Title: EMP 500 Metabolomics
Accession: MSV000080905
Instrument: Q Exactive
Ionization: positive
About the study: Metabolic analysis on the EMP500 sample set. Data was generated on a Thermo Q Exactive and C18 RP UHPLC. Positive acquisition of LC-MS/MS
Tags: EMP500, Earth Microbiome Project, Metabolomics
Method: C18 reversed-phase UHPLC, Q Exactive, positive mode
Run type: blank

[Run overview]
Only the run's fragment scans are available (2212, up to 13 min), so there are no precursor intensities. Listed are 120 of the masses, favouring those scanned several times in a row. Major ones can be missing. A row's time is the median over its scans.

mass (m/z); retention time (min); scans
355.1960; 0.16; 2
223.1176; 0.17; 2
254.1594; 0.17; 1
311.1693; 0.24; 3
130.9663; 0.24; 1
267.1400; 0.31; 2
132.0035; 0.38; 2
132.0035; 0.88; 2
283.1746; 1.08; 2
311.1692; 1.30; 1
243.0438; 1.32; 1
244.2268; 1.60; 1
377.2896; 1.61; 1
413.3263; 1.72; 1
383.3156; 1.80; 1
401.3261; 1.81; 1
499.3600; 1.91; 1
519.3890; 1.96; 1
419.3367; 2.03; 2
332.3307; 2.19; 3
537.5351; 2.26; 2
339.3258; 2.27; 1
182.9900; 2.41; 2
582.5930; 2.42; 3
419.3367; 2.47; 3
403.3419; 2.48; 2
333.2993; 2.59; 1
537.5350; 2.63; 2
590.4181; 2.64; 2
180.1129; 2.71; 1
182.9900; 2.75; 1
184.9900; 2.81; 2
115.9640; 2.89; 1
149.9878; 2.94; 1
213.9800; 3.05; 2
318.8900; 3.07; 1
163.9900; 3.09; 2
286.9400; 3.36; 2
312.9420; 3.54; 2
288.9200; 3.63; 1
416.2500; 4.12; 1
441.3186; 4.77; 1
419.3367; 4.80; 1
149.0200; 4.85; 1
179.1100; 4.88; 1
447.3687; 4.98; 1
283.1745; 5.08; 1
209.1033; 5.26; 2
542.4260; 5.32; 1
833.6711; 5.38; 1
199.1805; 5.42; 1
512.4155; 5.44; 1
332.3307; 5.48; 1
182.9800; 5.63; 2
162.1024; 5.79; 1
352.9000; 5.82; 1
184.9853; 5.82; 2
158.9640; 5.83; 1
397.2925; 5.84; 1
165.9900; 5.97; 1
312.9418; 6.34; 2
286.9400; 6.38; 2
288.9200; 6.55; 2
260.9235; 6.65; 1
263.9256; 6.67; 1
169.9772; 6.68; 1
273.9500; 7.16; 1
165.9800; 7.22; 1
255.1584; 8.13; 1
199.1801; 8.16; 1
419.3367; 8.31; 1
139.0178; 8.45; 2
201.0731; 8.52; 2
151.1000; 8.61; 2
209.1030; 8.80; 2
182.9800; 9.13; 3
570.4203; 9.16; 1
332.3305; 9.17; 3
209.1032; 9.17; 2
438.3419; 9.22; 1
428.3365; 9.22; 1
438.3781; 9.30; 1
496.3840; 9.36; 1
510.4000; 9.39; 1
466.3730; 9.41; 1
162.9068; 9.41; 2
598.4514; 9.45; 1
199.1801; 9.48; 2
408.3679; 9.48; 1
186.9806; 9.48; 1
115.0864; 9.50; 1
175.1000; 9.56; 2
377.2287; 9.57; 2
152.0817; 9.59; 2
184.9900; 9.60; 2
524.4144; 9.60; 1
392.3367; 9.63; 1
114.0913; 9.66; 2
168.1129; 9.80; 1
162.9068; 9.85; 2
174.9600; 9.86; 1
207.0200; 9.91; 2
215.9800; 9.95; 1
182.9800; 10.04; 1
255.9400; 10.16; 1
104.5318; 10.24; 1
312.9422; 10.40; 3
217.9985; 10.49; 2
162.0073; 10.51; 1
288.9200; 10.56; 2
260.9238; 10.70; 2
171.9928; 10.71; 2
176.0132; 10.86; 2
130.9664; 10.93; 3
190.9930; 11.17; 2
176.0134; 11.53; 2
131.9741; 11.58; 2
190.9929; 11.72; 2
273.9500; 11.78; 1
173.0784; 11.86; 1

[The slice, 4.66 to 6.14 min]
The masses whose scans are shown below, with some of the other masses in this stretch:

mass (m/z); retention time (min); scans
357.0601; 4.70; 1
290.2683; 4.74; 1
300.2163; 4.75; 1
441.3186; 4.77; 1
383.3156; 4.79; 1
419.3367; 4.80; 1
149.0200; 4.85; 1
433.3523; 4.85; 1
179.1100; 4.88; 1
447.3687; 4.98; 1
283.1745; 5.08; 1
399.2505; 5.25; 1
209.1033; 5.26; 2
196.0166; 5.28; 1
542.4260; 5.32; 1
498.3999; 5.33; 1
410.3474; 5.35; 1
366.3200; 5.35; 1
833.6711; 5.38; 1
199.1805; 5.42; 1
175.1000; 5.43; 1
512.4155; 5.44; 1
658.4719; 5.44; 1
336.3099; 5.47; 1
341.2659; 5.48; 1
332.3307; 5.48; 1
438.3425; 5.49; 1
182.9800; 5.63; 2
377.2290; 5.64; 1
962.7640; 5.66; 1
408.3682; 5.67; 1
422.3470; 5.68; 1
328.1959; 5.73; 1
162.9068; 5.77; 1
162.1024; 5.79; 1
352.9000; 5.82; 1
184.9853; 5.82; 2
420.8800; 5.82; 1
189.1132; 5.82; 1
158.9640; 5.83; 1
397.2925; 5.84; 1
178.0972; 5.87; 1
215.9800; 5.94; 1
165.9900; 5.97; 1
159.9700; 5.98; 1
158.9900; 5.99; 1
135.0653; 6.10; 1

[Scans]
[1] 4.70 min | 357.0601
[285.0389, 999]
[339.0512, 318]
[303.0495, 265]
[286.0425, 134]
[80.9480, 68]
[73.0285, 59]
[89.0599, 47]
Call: Composition C18H13O8+; not identified further. Confidence 1.00.
Peak assignments:
  339.0512 = C18H11O7+ (loss of H2O)
  303.0495 = C15H11O7+ (loss of C3H2O)
  285.0389 = C15H9O6+ (loss of C3H4O2)
  73.0285 = C3H5O2+

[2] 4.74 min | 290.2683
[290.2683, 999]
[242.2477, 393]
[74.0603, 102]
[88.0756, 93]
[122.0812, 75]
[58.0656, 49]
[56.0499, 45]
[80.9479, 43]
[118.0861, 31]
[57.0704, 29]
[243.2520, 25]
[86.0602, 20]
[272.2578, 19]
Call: Composition C16H36NO3+; not identified further. Confidence 0.99. Class: Organonitrogen compounds.
Peak assignments:
  290.2683 = C16H36NO3+ (precursor)
  272.2578 = C16H34NO2+ (loss of H2O)
  242.2477 = C15H32NO+ (loss of CH4O2)
  122.0812 = C4H12NO3+
  118.0861 = C5H12NO2+
  88.0756 = C4H10NO+
  86.0602 = C4H8NO+
  74.0603 = C3H8NO+
  58.0656 = C3H8N+
  57.0704 = C4H9+
  56.0499 = C3H6N+

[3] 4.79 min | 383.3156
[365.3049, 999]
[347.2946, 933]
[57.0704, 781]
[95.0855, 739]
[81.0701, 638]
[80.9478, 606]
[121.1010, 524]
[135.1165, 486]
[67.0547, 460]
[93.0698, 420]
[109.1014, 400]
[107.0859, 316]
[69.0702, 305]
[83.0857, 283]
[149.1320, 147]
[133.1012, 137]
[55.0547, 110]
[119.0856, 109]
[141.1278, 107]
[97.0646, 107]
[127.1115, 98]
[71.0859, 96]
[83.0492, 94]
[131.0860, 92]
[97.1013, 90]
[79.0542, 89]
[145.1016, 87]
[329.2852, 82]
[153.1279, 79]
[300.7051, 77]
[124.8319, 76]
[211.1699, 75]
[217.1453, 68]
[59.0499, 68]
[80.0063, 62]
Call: Likely formula C23H42O4 ([M+H]+, ion C23H43O4+). Confidence 0.83.
Peak assignments:
  365.3049 = C23H41O3+ (loss of H2O)
  347.2946 = C23H39O2+ (loss of 2 H2O)
  329.2852 = C23H37O+ (loss of 3 H2O)
  211.1699 = C13H23O2+
  153.1279 = C10H17O+
  149.1320 = C11H17+
  145.1016 = C11H13+
  141.1278 = C9H17O+
  135.1165 = C10H15+
  133.1012 = C10H13+
  131.0860 = C10H11+
  127.1115 = C8H15O+
  121.1010 = C9H13+
  119.0856 = C9H11+
  109.1014 = C8H13+
  107.0859 = C8H11+
  97.1013 = C7H13+
  97.0646 = C6H9O+
  95.0855 = C7H11+
  93.0698 = C7H9+
  83.0857 = C6H11+
  83.0492 = C5H7O+
  81.0701 = C6H9+
  79.0542 = C6H7+
  71.0859 = C5H11+
  69.0702 = C5H9+
  67.0547 = C5H7+
  59.0499 = C3H7O+
  57.0704 = C4H9+
  55.0547 = C4H7+

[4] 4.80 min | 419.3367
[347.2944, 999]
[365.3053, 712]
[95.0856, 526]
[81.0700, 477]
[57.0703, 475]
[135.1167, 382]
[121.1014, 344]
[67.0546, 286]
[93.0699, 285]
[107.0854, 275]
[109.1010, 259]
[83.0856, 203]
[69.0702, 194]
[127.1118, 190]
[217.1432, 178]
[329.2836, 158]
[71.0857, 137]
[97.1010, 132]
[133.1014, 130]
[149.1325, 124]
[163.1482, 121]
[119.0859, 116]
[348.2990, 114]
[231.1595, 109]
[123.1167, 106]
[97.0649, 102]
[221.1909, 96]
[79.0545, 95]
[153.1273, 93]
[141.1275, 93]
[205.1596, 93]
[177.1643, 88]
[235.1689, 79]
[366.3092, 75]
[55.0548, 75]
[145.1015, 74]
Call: Likely formula C23H46O6 ([M+H]+, ion C23H47O6+). A better scan would help confirm this. Confidence 0.88.
Possible structures for C23H46O6 [M+H]+ (probability):
  9,10,12,13-tetrahydroxytricosanoic acid, CCCCCCCCCCC(O)C(O)CC(O)C(O)CCCCCCCC(=O)O (0.09)
  CCCCCCCC(O)C(O)CCC(O)C(O)CCCCCCCCCC(=O)O (in silico) (0.05)
  something else (0.86)
Peak assignments:
  365.3053 = C23H41O3+ (loss of 3 H2O)
  347.2944 = C23H39O2+
  329.2836 = C23H37O+
  231.1595 = C12H23O4+
  221.1909 = C15H25O+
  217.1432 = C11H21O4+
  205.1596 = C14H21O+
  177.1643 = C13H21+
  163.1482 = C12H19+
  153.1273 = C10H17O+
  149.1325 = C11H17+
  145.1015 = C11H13+
  141.1275 = C9H17O+
  135.1167 = C10H15+
  133.1014 = C10H13+
  127.1118 = C8H15O+
  123.1167 = C9H15+
  121.1014 = C9H13+
  119.0859 = C9H11+
  109.1010 = C8H13+
  107.0854 = C8H11+
  97.1010 = C7H13+
  97.0649 = C6H9O+
  95.0856 = C7H11+
  93.0699 = C7H9+
  83.0856 = C6H11+
  81.0700 = C6H9+
  79.0545 = C6H7+
  71.0857 = C5H11+
  69.0702 = C5H9+
  67.0546 = C5H7+
  57.0703 = C4H9+
  55.0548 = C4H7+

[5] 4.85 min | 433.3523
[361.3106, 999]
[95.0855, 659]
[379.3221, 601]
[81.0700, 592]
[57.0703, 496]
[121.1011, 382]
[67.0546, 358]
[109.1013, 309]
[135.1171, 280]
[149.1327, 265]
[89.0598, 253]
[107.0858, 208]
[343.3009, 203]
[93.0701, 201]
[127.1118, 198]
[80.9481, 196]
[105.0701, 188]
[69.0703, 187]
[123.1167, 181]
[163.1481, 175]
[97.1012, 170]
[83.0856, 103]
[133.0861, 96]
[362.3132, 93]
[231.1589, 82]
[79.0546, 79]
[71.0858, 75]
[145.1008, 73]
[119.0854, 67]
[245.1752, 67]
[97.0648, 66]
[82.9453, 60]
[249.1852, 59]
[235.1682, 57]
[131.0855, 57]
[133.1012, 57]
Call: Likely formula C24H48O6 ([M+H]+, ion C24H49O6+). Confidence 0.75.
Possible structures for C24H48O6 [M+H]+ (probability):
  CCCCCCCC(O)C(O)CCC(O)C(O)CCCCCCCCCCC(=O)O (in silico) (0.06)
  Tetrasclerol F, CCCCCCCCCC(O)C(O)CCC(O)C(O)CCCCCCCCC(=O)O (0.04)
  something else (0.90)
Peak assignments:
  379.3221 = C24H43O3+ (loss of 3 H2O)
  361.3106 = C24H41O2+
  343.3009 = C24H39O+
  245.1752 = C13H25O4+
  235.1682 = C15H23O2+
  231.1589 = C12H23O4+
  163.1481 = C12H19+
  149.1327 = C11H17+
  145.1008 = C11H13+
  135.1171 = C10H15+
  133.1012 = C10H13+
  131.0855 = C10H11+
  127.1118 = C8H15O+
  123.1167 = C9H15+
  121.1011 = C9H13+
  119.0854 = C9H11+
  109.1013 = C8H13+
  107.0858 = C8H11+
  105.0701 = C8H9+
  97.1012 = C7H13+
  97.0648 = C6H9O+
  95.0855 = C7H11+
  93.0701 = C7H9+
  83.0856 = C6H11+
  81.0700 = C6H9+
  79.0546 = C6H7+
  71.0858 = C5H11+
  69.0703 = C5H9+
  67.0546 = C5H7+
  57.0703 = C4H9+

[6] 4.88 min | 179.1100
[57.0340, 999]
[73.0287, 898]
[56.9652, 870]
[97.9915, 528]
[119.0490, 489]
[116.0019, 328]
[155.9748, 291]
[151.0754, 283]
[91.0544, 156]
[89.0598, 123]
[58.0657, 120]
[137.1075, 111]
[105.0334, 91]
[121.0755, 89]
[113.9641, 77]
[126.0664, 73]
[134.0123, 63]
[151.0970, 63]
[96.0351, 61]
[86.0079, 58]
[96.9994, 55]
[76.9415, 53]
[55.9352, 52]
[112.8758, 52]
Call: Small ions: 89.0598 C4H9O2+.

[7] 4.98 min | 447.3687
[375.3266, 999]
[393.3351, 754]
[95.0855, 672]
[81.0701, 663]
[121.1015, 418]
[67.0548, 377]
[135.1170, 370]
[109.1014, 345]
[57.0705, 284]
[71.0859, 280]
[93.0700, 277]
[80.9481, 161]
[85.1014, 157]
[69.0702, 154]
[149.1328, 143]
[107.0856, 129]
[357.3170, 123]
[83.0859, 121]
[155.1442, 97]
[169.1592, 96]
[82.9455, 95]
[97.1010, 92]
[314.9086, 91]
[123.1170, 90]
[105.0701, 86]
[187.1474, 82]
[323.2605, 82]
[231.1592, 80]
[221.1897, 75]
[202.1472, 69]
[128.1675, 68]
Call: Formula candidates: C25H51O6+ 0.77. The first would be C25H50O6 as [M+H]+. If C25H51O6+: fragments: 393.3351 C25H45O3+, 375.3266 C25H43O2+, 357.3170 C25H41O+, 231.1592 C12H23O4+, 221.1897 C15H25O+, 187.1474 C14H19+, 169.1592 C11H21O+, 149.1328 C11H17+, 135.1170 C10H15+, 123.1170 C9H15+, 121.1015 C9H13+, 109.1014 C8H13+, 107.0856 C8H11+, 105.0701 C8H9+, 97.1010 C7H13+, 95.0855 C7H11+, 93.0700 C7H9+, 85.1014 C6H13+, 83.0859 C6H11+, 81.0701 C6H9+, 71.0859 C5H11+, 69.0702 C5H9+, 67.0548 C5H7+, 57.0705 C4H9+.

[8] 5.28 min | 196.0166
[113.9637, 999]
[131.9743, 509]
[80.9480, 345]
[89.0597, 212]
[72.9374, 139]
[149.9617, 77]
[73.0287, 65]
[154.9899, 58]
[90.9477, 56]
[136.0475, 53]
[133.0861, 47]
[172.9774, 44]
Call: Likely inorganic or metal-containing ion. Confidence 0.80.

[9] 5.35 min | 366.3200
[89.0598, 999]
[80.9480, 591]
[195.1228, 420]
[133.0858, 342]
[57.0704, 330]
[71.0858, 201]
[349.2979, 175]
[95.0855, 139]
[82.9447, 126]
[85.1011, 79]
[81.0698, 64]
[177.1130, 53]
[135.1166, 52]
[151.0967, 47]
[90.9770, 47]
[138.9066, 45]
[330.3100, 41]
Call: [M+NH4]+ of C19H40O5; a weak lead is 2-[2-[2-(2-undecoxyethoxy)ethoxy]ethoxy]ethanol, CCCCCCCCCCCOCCOCCOCCOCCO or something close to it. Confidence 0.52. Class: Organooxygen compounds.
Possible structures for C19H40O5 [M+NH4]+ (probability):
  2-[2-[2-(2-undecoxyethoxy)ethoxy]ethoxy]ethanol, CCCCCCCCCCCOCCOCCOCCOCCO (0.30)
  2-[2-[2-[2-(9-methyldecoxy)ethoxy]ethoxy]ethoxy]ethanol, CC(C)CCCCCCCCOCCOCCOCCOCCO (0.04)
  something else (0.66)
Peak assignments:
  195.1228 = C8H19O5+
  151.0967 = C6H15O4+
  135.1166 = C10H15+
  95.0855 = C7H11+
  85.1011 = C6H13+
  81.0698 = C6H9+
  71.0858 = C5H11+
  57.0704 = C4H9+

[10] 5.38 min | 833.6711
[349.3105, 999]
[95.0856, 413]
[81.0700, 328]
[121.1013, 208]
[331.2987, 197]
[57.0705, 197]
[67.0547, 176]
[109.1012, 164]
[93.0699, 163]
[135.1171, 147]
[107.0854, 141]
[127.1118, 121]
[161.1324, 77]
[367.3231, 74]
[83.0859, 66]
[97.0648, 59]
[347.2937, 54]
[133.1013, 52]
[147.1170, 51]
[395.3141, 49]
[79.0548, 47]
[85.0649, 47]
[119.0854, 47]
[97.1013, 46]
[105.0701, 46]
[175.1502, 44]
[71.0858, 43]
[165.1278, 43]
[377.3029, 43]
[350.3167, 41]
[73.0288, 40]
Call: Small ions: 161.1324 C12H17+, 147.1170 C11H15+, 135.1171 C10H15+, 133.1013 C10H13+, 127.1118 C8H15O+, 121.1013 C9H13+, 109.1012 C8H13+, 107.0854 C8H11+, 97.0648 C6H9O+, 95.0856 C7H11+, 93.0699 C7H9+, 83.0859 C6H11+, 81.0700 C6H9+, 67.0547 C5H7+, 57.0705 C4H9+.

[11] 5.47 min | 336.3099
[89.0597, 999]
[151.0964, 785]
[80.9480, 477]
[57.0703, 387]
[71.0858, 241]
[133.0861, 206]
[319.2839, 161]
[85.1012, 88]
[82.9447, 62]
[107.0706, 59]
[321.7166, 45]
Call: [M+NH4]+ of C18H38O4: Triethylene Glycol Monododecyl Ether, CCCCCCCCCCCCOCCOCCOCCO, or an isomer much like it. Confidence 0.95. Class: Organooxygen compounds.
Possible structures for C18H38O4 [M+NH4]+ (probability):
  Triethylene Glycol Monododecyl Ether, CCCCCCCCCCCCOCCOCCOCCO (0.38)
  2-[2-[2-(10-methylundecoxy)ethoxy]ethoxy]ethanol, CC(C)CCCCCCCCCOCCOCCOCCO (0.03)
  something else (0.59)
Peak assignments:
  319.2839 = C18H39O4+ (loss of NH3)
  151.0964 = C6H15O4+
  107.0706 = C4H11O3+
  85.1012 = C6H13+
  71.0858 = C5H11+
  57.0703 = C4H9+

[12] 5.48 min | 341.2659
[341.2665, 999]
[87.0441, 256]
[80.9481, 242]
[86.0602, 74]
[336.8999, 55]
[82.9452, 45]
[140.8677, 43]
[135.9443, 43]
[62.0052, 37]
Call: Appears at about the same time as scan 11, and together they fit one molecule, C18H38O4, as [M+NH4]+ there and [M+Na]+ here. The ion is then C18H38NaO4+.

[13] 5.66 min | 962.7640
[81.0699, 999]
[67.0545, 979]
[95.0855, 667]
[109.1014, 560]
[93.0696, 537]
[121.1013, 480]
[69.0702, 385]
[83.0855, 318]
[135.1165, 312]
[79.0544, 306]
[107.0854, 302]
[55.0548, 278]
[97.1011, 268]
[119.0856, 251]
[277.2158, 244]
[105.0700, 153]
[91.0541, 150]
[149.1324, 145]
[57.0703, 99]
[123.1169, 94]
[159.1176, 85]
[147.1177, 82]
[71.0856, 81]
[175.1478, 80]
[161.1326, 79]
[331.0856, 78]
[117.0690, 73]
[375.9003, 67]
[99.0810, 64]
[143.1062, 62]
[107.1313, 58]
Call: Small ions: 161.1326 C12H17+, 159.1176 C12H15+, 149.1324 C11H17+, 135.1165 C10H15+, 123.1169 C9H15+, 121.1013 C9H13+, 119.0856 C9H11+, 109.1014 C8H13+, 107.0854 C8H11+, 105.0700 C8H9+, 99.0810 C6H11O+, 97.1011 C7H13+, 95.0855 C7H11+, 93.0696 C7H9+, 91.0541 C7H7+, 83.0855 C6H11+, 81.0699 C6H9+, 79.0544 C6H7+, 71.0856 C5H11+, 69.0702 C5H9+, 67.0545 C5H7+, 57.0703 C4H9+, 55.0548 C4H7+.

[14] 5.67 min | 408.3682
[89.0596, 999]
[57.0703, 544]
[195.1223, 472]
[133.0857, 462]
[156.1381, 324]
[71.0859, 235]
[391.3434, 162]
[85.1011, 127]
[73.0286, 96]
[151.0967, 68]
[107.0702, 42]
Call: Composition C22H50NO5+; not identified further. Confidence 0.99.
Peak assignments:
  391.3434 = C22H47O5+ (loss of NH3)
  195.1223 = C8H19O5+
  156.1381 = C9H18NO+
  151.0967 = C6H15O4+
  107.0702 = C4H11O3+
  85.1011 = C6H13+
  73.0286 = C3H5O2+
  71.0859 = C5H11+
  57.0703 = C4H9+

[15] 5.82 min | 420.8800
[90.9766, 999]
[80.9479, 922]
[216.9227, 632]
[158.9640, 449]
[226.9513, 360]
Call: Likely inorganic or metal-containing ion. Confidence 0.80.

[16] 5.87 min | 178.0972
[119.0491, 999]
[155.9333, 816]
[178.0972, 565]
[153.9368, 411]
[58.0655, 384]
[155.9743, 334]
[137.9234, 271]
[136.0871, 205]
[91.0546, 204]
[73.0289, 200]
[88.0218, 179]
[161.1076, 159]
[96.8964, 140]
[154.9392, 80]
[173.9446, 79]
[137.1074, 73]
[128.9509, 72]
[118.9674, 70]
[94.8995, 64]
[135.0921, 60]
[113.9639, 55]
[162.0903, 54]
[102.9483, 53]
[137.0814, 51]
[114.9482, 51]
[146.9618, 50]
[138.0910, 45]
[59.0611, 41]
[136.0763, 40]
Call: Tentative composition C9H12N3O+. The call may need more than this one scan.

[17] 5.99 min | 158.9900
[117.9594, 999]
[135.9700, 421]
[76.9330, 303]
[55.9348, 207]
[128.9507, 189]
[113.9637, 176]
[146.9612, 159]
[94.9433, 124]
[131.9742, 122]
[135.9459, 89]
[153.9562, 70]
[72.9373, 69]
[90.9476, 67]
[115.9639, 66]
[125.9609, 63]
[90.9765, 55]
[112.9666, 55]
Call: Likely inorganic or metal-containing ion. Confidence 0.80.

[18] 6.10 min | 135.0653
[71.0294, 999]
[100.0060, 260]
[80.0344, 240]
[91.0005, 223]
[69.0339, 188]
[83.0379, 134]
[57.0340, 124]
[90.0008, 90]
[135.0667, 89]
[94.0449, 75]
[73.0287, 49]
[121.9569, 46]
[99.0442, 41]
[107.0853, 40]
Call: Likely formula C5H10O4 ([M+H]+, ion C5H11O4+). Some main peaks are unassigned, so the spectrum may be mixed.

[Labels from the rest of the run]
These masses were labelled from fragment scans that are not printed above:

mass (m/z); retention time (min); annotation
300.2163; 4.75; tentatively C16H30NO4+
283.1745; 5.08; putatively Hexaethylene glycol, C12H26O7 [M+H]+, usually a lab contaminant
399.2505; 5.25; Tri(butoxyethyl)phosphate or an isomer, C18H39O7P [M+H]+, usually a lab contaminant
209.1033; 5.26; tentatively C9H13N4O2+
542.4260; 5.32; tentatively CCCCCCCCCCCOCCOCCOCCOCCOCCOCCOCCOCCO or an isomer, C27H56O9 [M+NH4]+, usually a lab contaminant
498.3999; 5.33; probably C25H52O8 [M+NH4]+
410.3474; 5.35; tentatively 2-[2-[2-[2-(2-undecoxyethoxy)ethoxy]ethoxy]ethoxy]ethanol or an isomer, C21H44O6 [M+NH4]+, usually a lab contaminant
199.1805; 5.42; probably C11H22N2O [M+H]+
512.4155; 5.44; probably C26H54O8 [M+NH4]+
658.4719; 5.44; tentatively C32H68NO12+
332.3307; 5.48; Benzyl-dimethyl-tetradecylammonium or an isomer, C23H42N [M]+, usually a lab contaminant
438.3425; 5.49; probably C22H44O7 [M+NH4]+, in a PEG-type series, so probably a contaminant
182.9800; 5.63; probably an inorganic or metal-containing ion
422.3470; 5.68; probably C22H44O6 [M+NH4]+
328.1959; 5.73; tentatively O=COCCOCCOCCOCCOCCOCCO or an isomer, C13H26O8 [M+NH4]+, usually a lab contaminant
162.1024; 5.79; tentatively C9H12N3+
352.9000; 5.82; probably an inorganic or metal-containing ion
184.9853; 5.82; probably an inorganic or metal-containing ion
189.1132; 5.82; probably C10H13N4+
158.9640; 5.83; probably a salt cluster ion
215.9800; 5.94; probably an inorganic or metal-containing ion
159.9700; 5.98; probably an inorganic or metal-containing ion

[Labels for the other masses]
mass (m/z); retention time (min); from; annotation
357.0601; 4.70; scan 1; C18H13O8+
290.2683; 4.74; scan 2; C16H36NO3+
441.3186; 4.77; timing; probably [M+Na]+ of the molecule that gives 419.3367 (C23H46O6)
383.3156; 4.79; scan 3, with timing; probably [M+H-2H2O]+ of the molecule that gives 419.3367 (C23H46O6)
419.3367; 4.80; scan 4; probably C23H46O6 [M+H]+
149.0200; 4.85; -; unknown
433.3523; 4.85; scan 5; probably C24H48O6 [M+H]+
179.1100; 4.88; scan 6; unknown
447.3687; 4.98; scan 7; unknown
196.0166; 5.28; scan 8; probably an inorganic or metal-containing ion
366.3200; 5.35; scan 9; tentatively 2-[2-[2-(2-undecoxyethoxy)ethoxy]ethoxy]ethanol or an isomer, C19H40O5 [M+NH4]+, usually a lab contaminant
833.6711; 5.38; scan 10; unknown
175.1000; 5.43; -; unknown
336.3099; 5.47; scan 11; Triethylene Glycol Monododecyl Ether or an isomer, C18H38O4 [M+NH4]+, usually a lab contaminant
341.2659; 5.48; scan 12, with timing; probably [M+Na]+ of the molecule that gives 336.3099 (Triethylene Glycol Monododecyl Ether or an isomer), usually a lab contaminant
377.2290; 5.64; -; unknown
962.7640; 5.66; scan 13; unknown
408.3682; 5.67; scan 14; C22H50NO5+
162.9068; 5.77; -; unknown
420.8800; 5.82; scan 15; probably an inorganic or metal-containing ion
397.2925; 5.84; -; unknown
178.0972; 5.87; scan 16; tentatively C9H12N3O+
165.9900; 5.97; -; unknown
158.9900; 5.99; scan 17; probably an inorganic or metal-containing ion
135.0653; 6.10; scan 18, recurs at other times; probably C5H10O4 [M+H]+ (the spectrum may be mixed) (perhaps background, or a peak's tail)

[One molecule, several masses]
- At 4.80 min, 3 masses probably come from one molecule, C23H46O6: 419.3367 [M+H]+, 441.3186 [M+Na]+ and 383.3156 [M+H-2H2O]+.
- At 5.47 min, 2 masses probably come from one molecule, Triethylene Glycol Monododecyl Ether or an isomer (C18H38O4), usually a lab contaminant: 336.3099 [M+NH4]+ and 341.2659 [M+Na]+.